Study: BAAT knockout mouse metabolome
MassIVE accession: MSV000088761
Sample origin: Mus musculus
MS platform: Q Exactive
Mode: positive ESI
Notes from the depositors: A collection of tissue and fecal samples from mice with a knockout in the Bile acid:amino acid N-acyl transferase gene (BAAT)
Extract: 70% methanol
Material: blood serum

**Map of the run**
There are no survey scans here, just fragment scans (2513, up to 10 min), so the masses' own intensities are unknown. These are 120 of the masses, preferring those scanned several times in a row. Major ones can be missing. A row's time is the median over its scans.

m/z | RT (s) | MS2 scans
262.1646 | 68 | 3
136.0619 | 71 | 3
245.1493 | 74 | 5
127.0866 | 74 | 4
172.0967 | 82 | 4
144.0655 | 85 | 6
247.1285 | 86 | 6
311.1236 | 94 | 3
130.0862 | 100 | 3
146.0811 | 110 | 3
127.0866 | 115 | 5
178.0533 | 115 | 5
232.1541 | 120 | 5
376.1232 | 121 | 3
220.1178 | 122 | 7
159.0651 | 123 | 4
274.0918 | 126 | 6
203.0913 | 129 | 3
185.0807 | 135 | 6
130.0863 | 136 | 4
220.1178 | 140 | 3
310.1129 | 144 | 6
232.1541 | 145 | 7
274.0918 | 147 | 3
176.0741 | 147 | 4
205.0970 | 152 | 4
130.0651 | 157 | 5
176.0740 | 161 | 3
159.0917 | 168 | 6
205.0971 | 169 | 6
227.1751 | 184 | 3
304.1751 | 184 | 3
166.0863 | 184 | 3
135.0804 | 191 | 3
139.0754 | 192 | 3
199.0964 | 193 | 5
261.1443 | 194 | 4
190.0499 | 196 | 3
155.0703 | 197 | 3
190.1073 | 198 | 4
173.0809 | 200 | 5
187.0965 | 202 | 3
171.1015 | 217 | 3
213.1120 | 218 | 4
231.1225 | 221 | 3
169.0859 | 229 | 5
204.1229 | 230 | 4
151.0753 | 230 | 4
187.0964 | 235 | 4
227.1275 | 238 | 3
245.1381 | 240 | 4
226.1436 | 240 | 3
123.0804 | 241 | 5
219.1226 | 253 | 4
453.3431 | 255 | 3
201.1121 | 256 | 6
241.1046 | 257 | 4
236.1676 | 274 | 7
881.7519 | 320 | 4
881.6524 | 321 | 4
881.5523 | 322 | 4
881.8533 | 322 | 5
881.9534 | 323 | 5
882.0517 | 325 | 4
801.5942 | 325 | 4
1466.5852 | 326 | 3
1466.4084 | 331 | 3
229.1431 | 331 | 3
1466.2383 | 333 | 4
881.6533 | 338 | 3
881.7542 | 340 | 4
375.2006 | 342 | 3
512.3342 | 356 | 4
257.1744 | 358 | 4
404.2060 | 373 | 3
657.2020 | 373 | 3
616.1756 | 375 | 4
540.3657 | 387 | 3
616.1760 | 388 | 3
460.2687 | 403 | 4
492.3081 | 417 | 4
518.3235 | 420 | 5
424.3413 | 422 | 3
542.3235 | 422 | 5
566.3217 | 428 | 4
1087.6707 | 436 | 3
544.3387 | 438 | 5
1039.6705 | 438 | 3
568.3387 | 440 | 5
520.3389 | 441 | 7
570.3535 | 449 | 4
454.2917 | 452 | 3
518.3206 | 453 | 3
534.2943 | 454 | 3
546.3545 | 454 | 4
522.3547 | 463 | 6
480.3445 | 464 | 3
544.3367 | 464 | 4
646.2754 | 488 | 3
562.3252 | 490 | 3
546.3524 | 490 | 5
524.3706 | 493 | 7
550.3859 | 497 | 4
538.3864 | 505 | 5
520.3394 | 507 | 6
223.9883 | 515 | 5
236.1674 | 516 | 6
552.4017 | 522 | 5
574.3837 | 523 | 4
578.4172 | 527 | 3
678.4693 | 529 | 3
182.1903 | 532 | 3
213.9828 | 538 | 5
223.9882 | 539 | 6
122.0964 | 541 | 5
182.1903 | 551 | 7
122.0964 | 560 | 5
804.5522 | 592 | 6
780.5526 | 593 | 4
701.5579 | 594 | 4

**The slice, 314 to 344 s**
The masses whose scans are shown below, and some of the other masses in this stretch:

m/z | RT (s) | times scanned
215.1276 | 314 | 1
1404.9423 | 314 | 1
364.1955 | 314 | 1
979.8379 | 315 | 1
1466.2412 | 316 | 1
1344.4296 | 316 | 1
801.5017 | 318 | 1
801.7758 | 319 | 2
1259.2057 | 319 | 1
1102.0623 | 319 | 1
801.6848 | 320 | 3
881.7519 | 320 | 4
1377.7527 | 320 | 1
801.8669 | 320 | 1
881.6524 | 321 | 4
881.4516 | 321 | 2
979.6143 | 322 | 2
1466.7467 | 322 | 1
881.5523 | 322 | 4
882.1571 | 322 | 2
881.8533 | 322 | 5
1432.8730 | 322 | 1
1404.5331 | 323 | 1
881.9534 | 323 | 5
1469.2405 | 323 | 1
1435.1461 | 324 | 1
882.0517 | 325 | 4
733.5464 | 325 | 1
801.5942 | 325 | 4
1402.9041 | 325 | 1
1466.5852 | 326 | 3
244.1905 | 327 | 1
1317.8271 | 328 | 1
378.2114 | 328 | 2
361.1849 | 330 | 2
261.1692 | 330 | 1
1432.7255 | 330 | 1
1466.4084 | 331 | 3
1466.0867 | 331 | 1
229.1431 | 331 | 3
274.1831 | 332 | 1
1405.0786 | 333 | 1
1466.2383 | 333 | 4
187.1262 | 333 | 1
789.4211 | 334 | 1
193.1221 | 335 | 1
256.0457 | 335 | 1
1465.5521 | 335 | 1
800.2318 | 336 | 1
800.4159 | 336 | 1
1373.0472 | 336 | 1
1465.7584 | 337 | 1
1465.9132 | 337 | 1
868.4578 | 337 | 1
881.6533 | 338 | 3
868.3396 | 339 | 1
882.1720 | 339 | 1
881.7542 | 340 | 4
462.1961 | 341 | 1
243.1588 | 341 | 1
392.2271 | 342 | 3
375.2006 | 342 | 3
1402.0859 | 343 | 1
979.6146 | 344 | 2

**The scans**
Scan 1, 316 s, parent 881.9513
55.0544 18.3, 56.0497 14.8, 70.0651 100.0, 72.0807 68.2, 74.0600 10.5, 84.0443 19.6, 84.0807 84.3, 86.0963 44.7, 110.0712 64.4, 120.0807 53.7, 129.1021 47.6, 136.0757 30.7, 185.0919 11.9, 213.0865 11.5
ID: Low-mass fragments fit 120.0807 C8H10N+, 110.0712 C5H8N3+, 84.0807 C5H10N+, 72.0807 C4H10N+, 70.0651 C4H8N+. Commonly read as 120.0807 (phenylalanine immonium), 110.0712 (histidine immonium), 84.0807 (lysine or pipecolate immonium), though other structures fit.

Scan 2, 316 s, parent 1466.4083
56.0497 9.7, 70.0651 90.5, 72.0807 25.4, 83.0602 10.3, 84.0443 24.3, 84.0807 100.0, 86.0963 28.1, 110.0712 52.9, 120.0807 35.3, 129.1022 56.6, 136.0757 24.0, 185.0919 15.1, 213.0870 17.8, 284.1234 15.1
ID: Low-mass fragments fit 129.1022 C6H13N2O+, 120.0807 C8H10N+, 110.0712 C5H8N3+, 84.0807 C5H10N+, 70.0651 C4H8N+. Commonly read as 120.0807 (phenylalanine immonium), 110.0712 (histidine immonium), 84.0807 (lysine or pipecolate immonium), though other structures fit.

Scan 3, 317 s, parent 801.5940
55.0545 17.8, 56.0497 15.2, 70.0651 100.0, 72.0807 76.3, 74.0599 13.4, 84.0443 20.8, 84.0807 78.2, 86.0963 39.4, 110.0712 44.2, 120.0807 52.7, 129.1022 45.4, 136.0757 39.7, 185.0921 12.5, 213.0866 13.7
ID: Low-mass fragments fit 129.1022 C6H13N2O+, 120.0807 C8H10N+, 84.0807 C5H10N+, 72.0807 C4H10N+, 70.0651 C4H8N+. Commonly read as 120.0807 (phenylalanine immonium), 84.0807 (lysine or pipecolate immonium), 70.0651 (proline immonium), though other structures fit.

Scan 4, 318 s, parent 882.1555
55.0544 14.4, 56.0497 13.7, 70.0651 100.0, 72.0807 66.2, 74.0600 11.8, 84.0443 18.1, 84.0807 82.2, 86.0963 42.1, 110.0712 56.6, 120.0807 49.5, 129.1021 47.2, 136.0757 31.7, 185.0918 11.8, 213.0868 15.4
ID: Low-mass fragments fit 120.0807 C8H10N+, 110.0712 C5H8N3+, 84.0807 C5H10N+, 72.0807 C4H10N+, 70.0651 C4H8N+. Commonly read as 120.0807 (phenylalanine immonium), 110.0712 (histidine immonium), 84.0807 (lysine or pipecolate immonium), though other structures fit.

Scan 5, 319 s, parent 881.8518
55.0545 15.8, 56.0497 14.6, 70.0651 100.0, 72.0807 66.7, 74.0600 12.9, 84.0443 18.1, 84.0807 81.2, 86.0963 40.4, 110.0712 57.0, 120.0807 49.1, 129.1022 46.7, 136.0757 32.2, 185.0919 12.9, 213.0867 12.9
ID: Low-mass fragments fit 120.0807 C8H10N+, 110.0712 C5H8N3+, 84.0807 C5H10N+, 72.0807 C4H10N+, 70.0651 C4H8N+. Commonly read as 120.0807 (phenylalanine immonium), 110.0712 (histidine immonium), 84.0807 (lysine or pipecolate immonium), though other structures fit.

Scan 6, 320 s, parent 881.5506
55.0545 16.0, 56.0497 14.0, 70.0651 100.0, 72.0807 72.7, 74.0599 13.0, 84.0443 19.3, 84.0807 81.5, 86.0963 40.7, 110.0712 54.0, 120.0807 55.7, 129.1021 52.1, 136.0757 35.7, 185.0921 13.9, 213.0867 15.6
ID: Low-mass fragments fit 120.0807 C8H10N+, 110.0712 C5H8N3+, 84.0807 C5H10N+, 72.0807 C4H10N+, 70.0651 C4H8N+. Commonly read as 120.0807 (phenylalanine immonium), 110.0712 (histidine immonium), 84.0807 (lysine or pipecolate immonium), though other structures fit.

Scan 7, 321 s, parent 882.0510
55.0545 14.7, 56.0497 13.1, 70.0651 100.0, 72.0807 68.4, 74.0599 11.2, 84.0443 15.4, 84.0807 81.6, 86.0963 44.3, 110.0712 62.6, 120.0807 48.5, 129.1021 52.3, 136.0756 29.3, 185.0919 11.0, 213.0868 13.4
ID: Low-mass fragments fit 129.1021 C6H13N2O+, 110.0712 C5H8N3+, 84.0807 C5H10N+, 72.0807 C4H10N+, 70.0651 C4H8N+. Commonly read as 110.0712 (histidine immonium), 84.0807 (lysine or pipecolate immonium), 70.0651 (proline immonium), though other structures fit.

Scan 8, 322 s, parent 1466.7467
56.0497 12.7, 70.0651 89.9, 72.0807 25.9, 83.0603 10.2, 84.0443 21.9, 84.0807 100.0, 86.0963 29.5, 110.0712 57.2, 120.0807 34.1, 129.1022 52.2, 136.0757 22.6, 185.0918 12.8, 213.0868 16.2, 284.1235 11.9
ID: Low-mass fragments fit 129.1022 C6H13N2O+, 120.0807 C8H10N+, 110.0712 C5H8N3+, 84.0807 C5H10N+, 70.0651 C4H8N+. Commonly read as 120.0807 (phenylalanine immonium), 110.0712 (histidine immonium), 84.0807 (lysine or pipecolate immonium), though other structures fit.

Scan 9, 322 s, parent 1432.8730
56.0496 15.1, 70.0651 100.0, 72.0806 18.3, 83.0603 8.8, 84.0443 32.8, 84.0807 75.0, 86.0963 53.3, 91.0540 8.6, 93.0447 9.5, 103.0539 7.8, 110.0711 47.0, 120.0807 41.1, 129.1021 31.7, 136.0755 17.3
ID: Low-mass fragments fit 120.0807 C8H10N+, 110.0711 C5H8N3+, 86.0963 C5H12N+, 84.0807 C5H10N+, 70.0651 C4H8N+. Commonly read as 120.0807 (phenylalanine immonium), 110.0711 (histidine immonium), 86.0963 (leucine or isoleucine immonium), though other structures fit.

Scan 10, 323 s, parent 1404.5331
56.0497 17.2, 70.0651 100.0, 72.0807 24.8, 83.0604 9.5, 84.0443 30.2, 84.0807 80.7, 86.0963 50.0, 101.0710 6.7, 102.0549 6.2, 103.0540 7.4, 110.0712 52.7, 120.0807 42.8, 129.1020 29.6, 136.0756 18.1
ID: Low-mass fragments fit 120.0807 C8H10N+, 110.0712 C5H8N3+, 86.0963 C5H12N+, 84.0807 C5H10N+, 70.0651 C4H8N+. Commonly read as 120.0807 (phenylalanine immonium), 110.0712 (histidine immonium), 86.0963 (leucine or isoleucine immonium), though other structures fit.

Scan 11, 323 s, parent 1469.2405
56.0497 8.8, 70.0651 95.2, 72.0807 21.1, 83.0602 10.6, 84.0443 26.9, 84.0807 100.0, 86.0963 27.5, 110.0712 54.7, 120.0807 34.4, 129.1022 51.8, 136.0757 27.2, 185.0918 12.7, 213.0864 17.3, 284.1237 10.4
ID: Low-mass fragments fit 129.1022 C6H13N2O+, 120.0807 C8H10N+, 110.0712 C5H8N3+, 84.0807 C5H10N+, 70.0651 C4H8N+. Commonly read as 120.0807 (phenylalanine immonium), 110.0712 (histidine immonium), 84.0807 (lysine or pipecolate immonium), though other structures fit.

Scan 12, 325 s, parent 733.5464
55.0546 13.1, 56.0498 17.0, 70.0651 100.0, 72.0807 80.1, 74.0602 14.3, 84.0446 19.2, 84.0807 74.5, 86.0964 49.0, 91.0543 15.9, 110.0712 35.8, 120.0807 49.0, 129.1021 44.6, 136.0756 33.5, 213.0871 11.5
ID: Low-mass fragments fit 120.0807 C8H10N+, 86.0964 C5H12N+, 84.0807 C5H10N+, 72.0807 C4H10N+, 70.0651 C4H8N+. Commonly read as 120.0807 (phenylalanine immonium), 86.0964 (leucine or isoleucine immonium), 84.0807 (lysine or pipecolate immonium), though other structures fit. Candidate ion formulas, none certain: C41H73N4O7+, score 0.22.

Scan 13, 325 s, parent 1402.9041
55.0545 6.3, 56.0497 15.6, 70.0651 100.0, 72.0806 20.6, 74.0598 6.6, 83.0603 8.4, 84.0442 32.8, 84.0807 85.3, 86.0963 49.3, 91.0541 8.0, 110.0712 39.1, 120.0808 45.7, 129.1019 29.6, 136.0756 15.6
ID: Low-mass fragments fit 120.0808 C8H10N+, 110.0712 C5H8N3+, 86.0963 C5H12N+, 84.0807 C5H10N+, 70.0651 C4H8N+. Commonly read as 120.0808 (phenylalanine immonium), 110.0712 (histidine immonium), 86.0963 (leucine or isoleucine immonium), though other structures fit.

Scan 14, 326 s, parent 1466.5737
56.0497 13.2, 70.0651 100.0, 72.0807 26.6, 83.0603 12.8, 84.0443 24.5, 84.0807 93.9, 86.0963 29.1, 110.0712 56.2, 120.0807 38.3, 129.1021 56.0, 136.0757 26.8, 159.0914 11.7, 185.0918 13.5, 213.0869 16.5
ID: Low-mass fragments fit 129.1021 C6H13N2O+, 120.0807 C8H10N+, 110.0712 C5H8N3+, 84.0807 C5H10N+, 70.0651 C4H8N+. Commonly read as 120.0807 (phenylalanine immonium), 110.0712 (histidine immonium), 84.0807 (lysine or pipecolate immonium), though other structures fit.

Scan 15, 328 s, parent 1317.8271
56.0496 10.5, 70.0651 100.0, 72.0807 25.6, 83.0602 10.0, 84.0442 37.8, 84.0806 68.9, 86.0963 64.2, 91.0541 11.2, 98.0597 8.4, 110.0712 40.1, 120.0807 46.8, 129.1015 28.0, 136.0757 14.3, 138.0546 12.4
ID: Low-mass fragments fit 120.0807 C8H10N+, 110.0712 C5H8N3+, 86.0963 C5H12N+, 84.0806 C5H10N+, 70.0651 C4H8N+. Commonly read as 120.0807 (phenylalanine immonium), 110.0712 (histidine immonium), 86.0963 (leucine or isoleucine immonium), though other structures fit.

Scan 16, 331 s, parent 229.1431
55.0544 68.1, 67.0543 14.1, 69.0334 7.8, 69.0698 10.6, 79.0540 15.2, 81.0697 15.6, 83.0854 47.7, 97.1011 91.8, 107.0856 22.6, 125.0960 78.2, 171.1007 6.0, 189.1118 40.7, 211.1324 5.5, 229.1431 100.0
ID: Assigned ions: 125.0960 C8H13O+, 97.1011 C7H13+, 83.0854 C6H11+, 55.0544 C4H7+. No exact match. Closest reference: Azelaic acid, O=C(O)CCCCCCCC(=O)O ([M+H-H2O]+ 171.1016), shifted by +58.0419 (+C3H6O). Ion formula C12H21O4+. Treat the relationship as a lead only.

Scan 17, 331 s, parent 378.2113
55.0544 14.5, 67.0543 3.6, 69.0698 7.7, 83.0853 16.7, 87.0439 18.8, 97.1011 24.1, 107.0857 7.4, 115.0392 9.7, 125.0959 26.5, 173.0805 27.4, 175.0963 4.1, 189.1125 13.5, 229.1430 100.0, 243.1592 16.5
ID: C17H32NO8+; most likely C17H28O8 as [M+NH4]+. No structure assigned.
Ranked candidates for C17H28O8 [M+NH4]+: O=C(O)CCCCCCCC(=O)OCCCOC(=O)CCCC(=O)O (in silico), p=0.11; something else, p=0.89

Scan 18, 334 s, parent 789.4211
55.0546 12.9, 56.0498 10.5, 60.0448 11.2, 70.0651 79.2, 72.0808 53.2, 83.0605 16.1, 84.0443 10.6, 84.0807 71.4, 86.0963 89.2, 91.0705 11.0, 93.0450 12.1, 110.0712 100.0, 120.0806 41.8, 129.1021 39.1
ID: Low-mass fragments fit 110.0712 C5H8N3+, 86.0963 C5H12N+, 84.0807 C5H10N+, 72.0808 C4H10N+, 70.0651 C4H8N+. Commonly read as 110.0712 (histidine immonium), 86.0963 (leucine or isoleucine immonium), 84.0807 (lysine or pipecolate immonium), though other structures fit.

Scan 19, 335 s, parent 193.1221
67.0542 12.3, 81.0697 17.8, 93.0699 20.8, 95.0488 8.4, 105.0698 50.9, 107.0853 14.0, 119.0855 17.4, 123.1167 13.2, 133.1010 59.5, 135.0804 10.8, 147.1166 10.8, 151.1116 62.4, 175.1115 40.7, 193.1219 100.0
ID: Neutral losses: H2O to 175.1115, C2H2O to 151.1116, CH2O2 to 147.1166, C2H4O2 to 133.1010. Likely Jasmonic acid, CCC=CCC1C(=O)CCC1CC(=O)O (C12H18O3, [M+H-H2O]+).
Ranked candidates for C12H18O3 [M+H-H2O]+: Jasmonic acid, CCC=CCC1C(=O)CCC1CC(=O)O, p=0.73; something else, p=0.27

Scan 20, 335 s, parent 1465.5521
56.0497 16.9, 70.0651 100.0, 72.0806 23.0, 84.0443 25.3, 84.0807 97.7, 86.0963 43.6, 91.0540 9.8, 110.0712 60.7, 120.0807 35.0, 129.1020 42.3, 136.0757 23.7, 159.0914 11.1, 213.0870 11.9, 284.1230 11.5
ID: Low-mass fragments fit 129.1020 C6H13N2O+, 110.0712 C5H8N3+, 86.0963 C5H12N+, 84.0807 C5H10N+, 70.0651 C4H8N+. Commonly read as 110.0712 (histidine immonium), 86.0963 (leucine or isoleucine immonium), 84.0807 (lysine or pipecolate immonium), though other structures fit.

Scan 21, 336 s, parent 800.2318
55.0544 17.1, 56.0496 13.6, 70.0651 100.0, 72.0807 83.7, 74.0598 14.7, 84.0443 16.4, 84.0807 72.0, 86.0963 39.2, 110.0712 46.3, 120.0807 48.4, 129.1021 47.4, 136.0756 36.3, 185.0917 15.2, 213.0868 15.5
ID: Low-mass fragments fit 129.1021 C6H13N2O+, 120.0807 C8H10N+, 84.0807 C5H10N+, 72.0807 C4H10N+, 70.0651 C4H8N+. Commonly read as 120.0807 (phenylalanine immonium), 84.0807 (lysine or pipecolate immonium), 70.0651 (proline immonium), though other structures fit.

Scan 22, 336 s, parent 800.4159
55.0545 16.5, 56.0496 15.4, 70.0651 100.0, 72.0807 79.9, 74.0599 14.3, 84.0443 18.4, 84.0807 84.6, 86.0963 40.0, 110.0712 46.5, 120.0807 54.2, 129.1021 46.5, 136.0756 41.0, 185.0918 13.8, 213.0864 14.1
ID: Low-mass fragments fit 120.0807 C8H10N+, 110.0712 C5H8N3+, 84.0807 C5H10N+, 72.0807 C4H10N+, 70.0651 C4H8N+. Commonly read as 120.0807 (phenylalanine immonium), 110.0712 (histidine immonium), 84.0807 (lysine or pipecolate immonium), though other structures fit.

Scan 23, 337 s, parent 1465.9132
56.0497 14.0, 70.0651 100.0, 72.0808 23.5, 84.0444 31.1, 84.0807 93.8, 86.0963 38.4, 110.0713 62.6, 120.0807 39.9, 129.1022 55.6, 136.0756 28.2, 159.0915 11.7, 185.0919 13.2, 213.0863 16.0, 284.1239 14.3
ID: Low-mass fragments fit 129.1022 C6H13N2O+, 120.0807 C8H10N+, 110.0713 C5H8N3+, 84.0807 C5H10N+, 70.0651 C4H8N+. Commonly read as 120.0807 (phenylalanine immonium), 110.0713 (histidine immonium), 84.0807 (lysine or pipecolate immonium), though other structures fit.

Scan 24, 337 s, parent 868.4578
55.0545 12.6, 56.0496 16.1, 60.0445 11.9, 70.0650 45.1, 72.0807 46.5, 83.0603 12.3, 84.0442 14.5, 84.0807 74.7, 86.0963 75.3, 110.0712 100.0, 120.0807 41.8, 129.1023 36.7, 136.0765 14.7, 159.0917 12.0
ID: Low-mass fragments fit 110.0712 C5H8N3+, 86.0963 C5H12N+, 84.0807 C5H10N+, 72.0807 C4H10N+, 70.0650 C4H8N+. Commonly read as 110.0712 (histidine immonium), 86.0963 (leucine or isoleucine immonium), 84.0807 (lysine or pipecolate immonium), though other structures fit.

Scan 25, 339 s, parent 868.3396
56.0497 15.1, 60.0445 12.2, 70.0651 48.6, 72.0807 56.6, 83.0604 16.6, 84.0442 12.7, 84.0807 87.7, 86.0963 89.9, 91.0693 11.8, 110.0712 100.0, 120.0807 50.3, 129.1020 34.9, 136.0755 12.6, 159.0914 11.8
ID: Low-mass fragments fit 120.0807 C8H10N+, 110.0712 C5H8N3+, 86.0963 C5H12N+, 84.0807 C5H10N+, 72.0807 C4H10N+. Commonly read as 120.0807 (phenylalanine immonium), 110.0712 (histidine immonium), 86.0963 (leucine or isoleucine immonium), though other structures fit.

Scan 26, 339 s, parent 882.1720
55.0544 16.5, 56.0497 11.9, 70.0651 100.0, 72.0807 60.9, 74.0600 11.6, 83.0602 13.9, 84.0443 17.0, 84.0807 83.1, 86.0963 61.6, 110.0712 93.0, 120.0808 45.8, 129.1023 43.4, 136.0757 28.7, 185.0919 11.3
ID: Low-mass fragments fit 110.0712 C5H8N3+, 86.0963 C5H12N+, 84.0807 C5H10N+, 72.0807 C4H10N+, 70.0651 C4H8N+. Commonly read as 110.0712 (histidine immonium), 86.0963 (leucine or isoleucine immonium), 84.0807 (lysine or pipecolate immonium), though other structures fit.

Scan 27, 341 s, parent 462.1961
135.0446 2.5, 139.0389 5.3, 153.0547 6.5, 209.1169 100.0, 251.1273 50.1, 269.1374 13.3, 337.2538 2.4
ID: C20H32NO11+; most likely C20H28O11 as [M+NH4]+. No structure assigned.

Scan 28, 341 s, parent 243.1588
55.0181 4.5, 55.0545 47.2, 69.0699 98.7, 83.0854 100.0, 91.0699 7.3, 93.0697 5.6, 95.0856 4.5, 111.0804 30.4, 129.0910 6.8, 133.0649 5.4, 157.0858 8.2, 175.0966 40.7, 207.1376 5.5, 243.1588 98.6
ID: Neutral losses: C5H8 to 175.0966. C13H23O4+; most likely C13H22O4 as [M+H]+. No structure assigned.
Ranked candidates for C13H22O4 [M+H]+: 1,7-dioxacyclopentadecane-8,15-dione, O=C1CCCCCCC(=O)OCCCCCO1, p=0.23; 3,3-dimethyl-1,5-dioxacyclotridecane-6,13-dione, CC1(C)COC(=O)CCCCCCC(=O)OC1, p=0.16; 2,4-dimethyl-1,5-dioxacyclotridecane-6,13-dione, CC1CC(C)OC(=O)CCCCCCC(=O)O1, p=0.07; 2,2-dimethyl-1,5-dioxacyclotridecane-6,13-dione, CC1(C)CCOC(=O)CCCCCCC(=O)O1, p=0.04; something else, p=0.50

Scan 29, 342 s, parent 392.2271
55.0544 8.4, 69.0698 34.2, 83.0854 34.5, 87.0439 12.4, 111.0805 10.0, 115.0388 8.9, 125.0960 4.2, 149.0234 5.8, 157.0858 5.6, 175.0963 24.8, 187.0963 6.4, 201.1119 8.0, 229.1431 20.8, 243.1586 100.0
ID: Peaks explained: 243.1586 C13H23O4+, 83.0854 C6H11+. C18H34NO8+; most likely C18H30O8 as [M+NH4]+. No structure assigned.
Ranked candidates for C18H30O8 [M+NH4]+: 6-[6-(5-carboxypentanoyloxy)hexoxy]-6-oxohexanoic acid, O=C(O)CCCCC(=O)OCCCCCCOC(=O)CCCCC(=O)O, p=0.16; O=C(O)CCCCCCCC(=O)OCCCOC(=O)CCCCC(=O)O (in silico), p=0.11; something else, p=0.73

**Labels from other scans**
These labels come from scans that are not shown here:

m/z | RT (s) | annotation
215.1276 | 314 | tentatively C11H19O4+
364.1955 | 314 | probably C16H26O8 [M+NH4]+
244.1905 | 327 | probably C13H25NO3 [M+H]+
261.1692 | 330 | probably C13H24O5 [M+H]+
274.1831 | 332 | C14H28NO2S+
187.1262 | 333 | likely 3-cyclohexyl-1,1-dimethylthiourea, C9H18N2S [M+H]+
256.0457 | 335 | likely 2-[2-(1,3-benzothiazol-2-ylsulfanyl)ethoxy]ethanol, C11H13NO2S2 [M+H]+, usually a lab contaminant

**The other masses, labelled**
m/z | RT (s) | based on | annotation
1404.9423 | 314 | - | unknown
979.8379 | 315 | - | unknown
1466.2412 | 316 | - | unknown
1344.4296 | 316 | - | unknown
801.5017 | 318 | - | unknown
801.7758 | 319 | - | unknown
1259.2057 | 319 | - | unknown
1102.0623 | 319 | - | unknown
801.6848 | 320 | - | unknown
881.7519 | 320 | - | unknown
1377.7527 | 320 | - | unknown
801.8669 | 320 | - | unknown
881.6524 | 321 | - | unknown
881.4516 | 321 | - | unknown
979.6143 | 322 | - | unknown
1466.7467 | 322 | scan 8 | unknown
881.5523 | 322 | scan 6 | unknown
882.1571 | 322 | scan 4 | unknown
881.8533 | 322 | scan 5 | unknown
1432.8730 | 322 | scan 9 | unknown
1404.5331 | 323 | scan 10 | unknown
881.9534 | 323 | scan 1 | unknown
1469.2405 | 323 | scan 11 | unknown
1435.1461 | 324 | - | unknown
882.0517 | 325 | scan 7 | unknown
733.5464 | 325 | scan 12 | unknown
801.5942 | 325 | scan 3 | unknown
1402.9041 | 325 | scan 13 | unknown
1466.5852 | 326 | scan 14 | unknown
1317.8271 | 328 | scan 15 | unknown
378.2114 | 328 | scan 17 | probably C17H28O8 [M+NH4]+
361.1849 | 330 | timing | probably [M+H]+ of the molecule that gives 378.2114 (C17H28O8)
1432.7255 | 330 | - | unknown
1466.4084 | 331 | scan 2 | unknown
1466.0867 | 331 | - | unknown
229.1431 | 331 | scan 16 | C12H21O4+
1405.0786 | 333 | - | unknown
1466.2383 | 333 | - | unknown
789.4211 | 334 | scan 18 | unknown
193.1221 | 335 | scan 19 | likely Jasmonic acid, C12H18O3 [M+H-H2O]+
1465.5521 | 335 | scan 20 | unknown
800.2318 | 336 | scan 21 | unknown
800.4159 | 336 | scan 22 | unknown
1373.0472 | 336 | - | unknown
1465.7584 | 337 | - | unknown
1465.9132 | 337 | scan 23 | unknown
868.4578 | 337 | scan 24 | unknown
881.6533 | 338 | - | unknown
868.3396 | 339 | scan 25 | unknown
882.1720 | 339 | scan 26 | unknown
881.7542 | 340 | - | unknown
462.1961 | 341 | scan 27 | probably C20H28O11 [M+NH4]+
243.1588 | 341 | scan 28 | probably C13H22O4 [M+H]+
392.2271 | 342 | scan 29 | probably C18H30O8 [M+NH4]+
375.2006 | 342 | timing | probably [M+H]+ of the molecule that gives 392.2271 (C18H30O8)
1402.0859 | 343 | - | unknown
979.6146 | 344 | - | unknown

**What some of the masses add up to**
- At 328 s, 2 masses probably come from one molecule, C17H28O8: 378.2114 [M+NH4]+ and 361.1849 [M+H]+.
- At 342 s, 2 masses probably come from one molecule, C18H30O8: 392.2271 [M+NH4]+ and 375.2006 [M+H]+.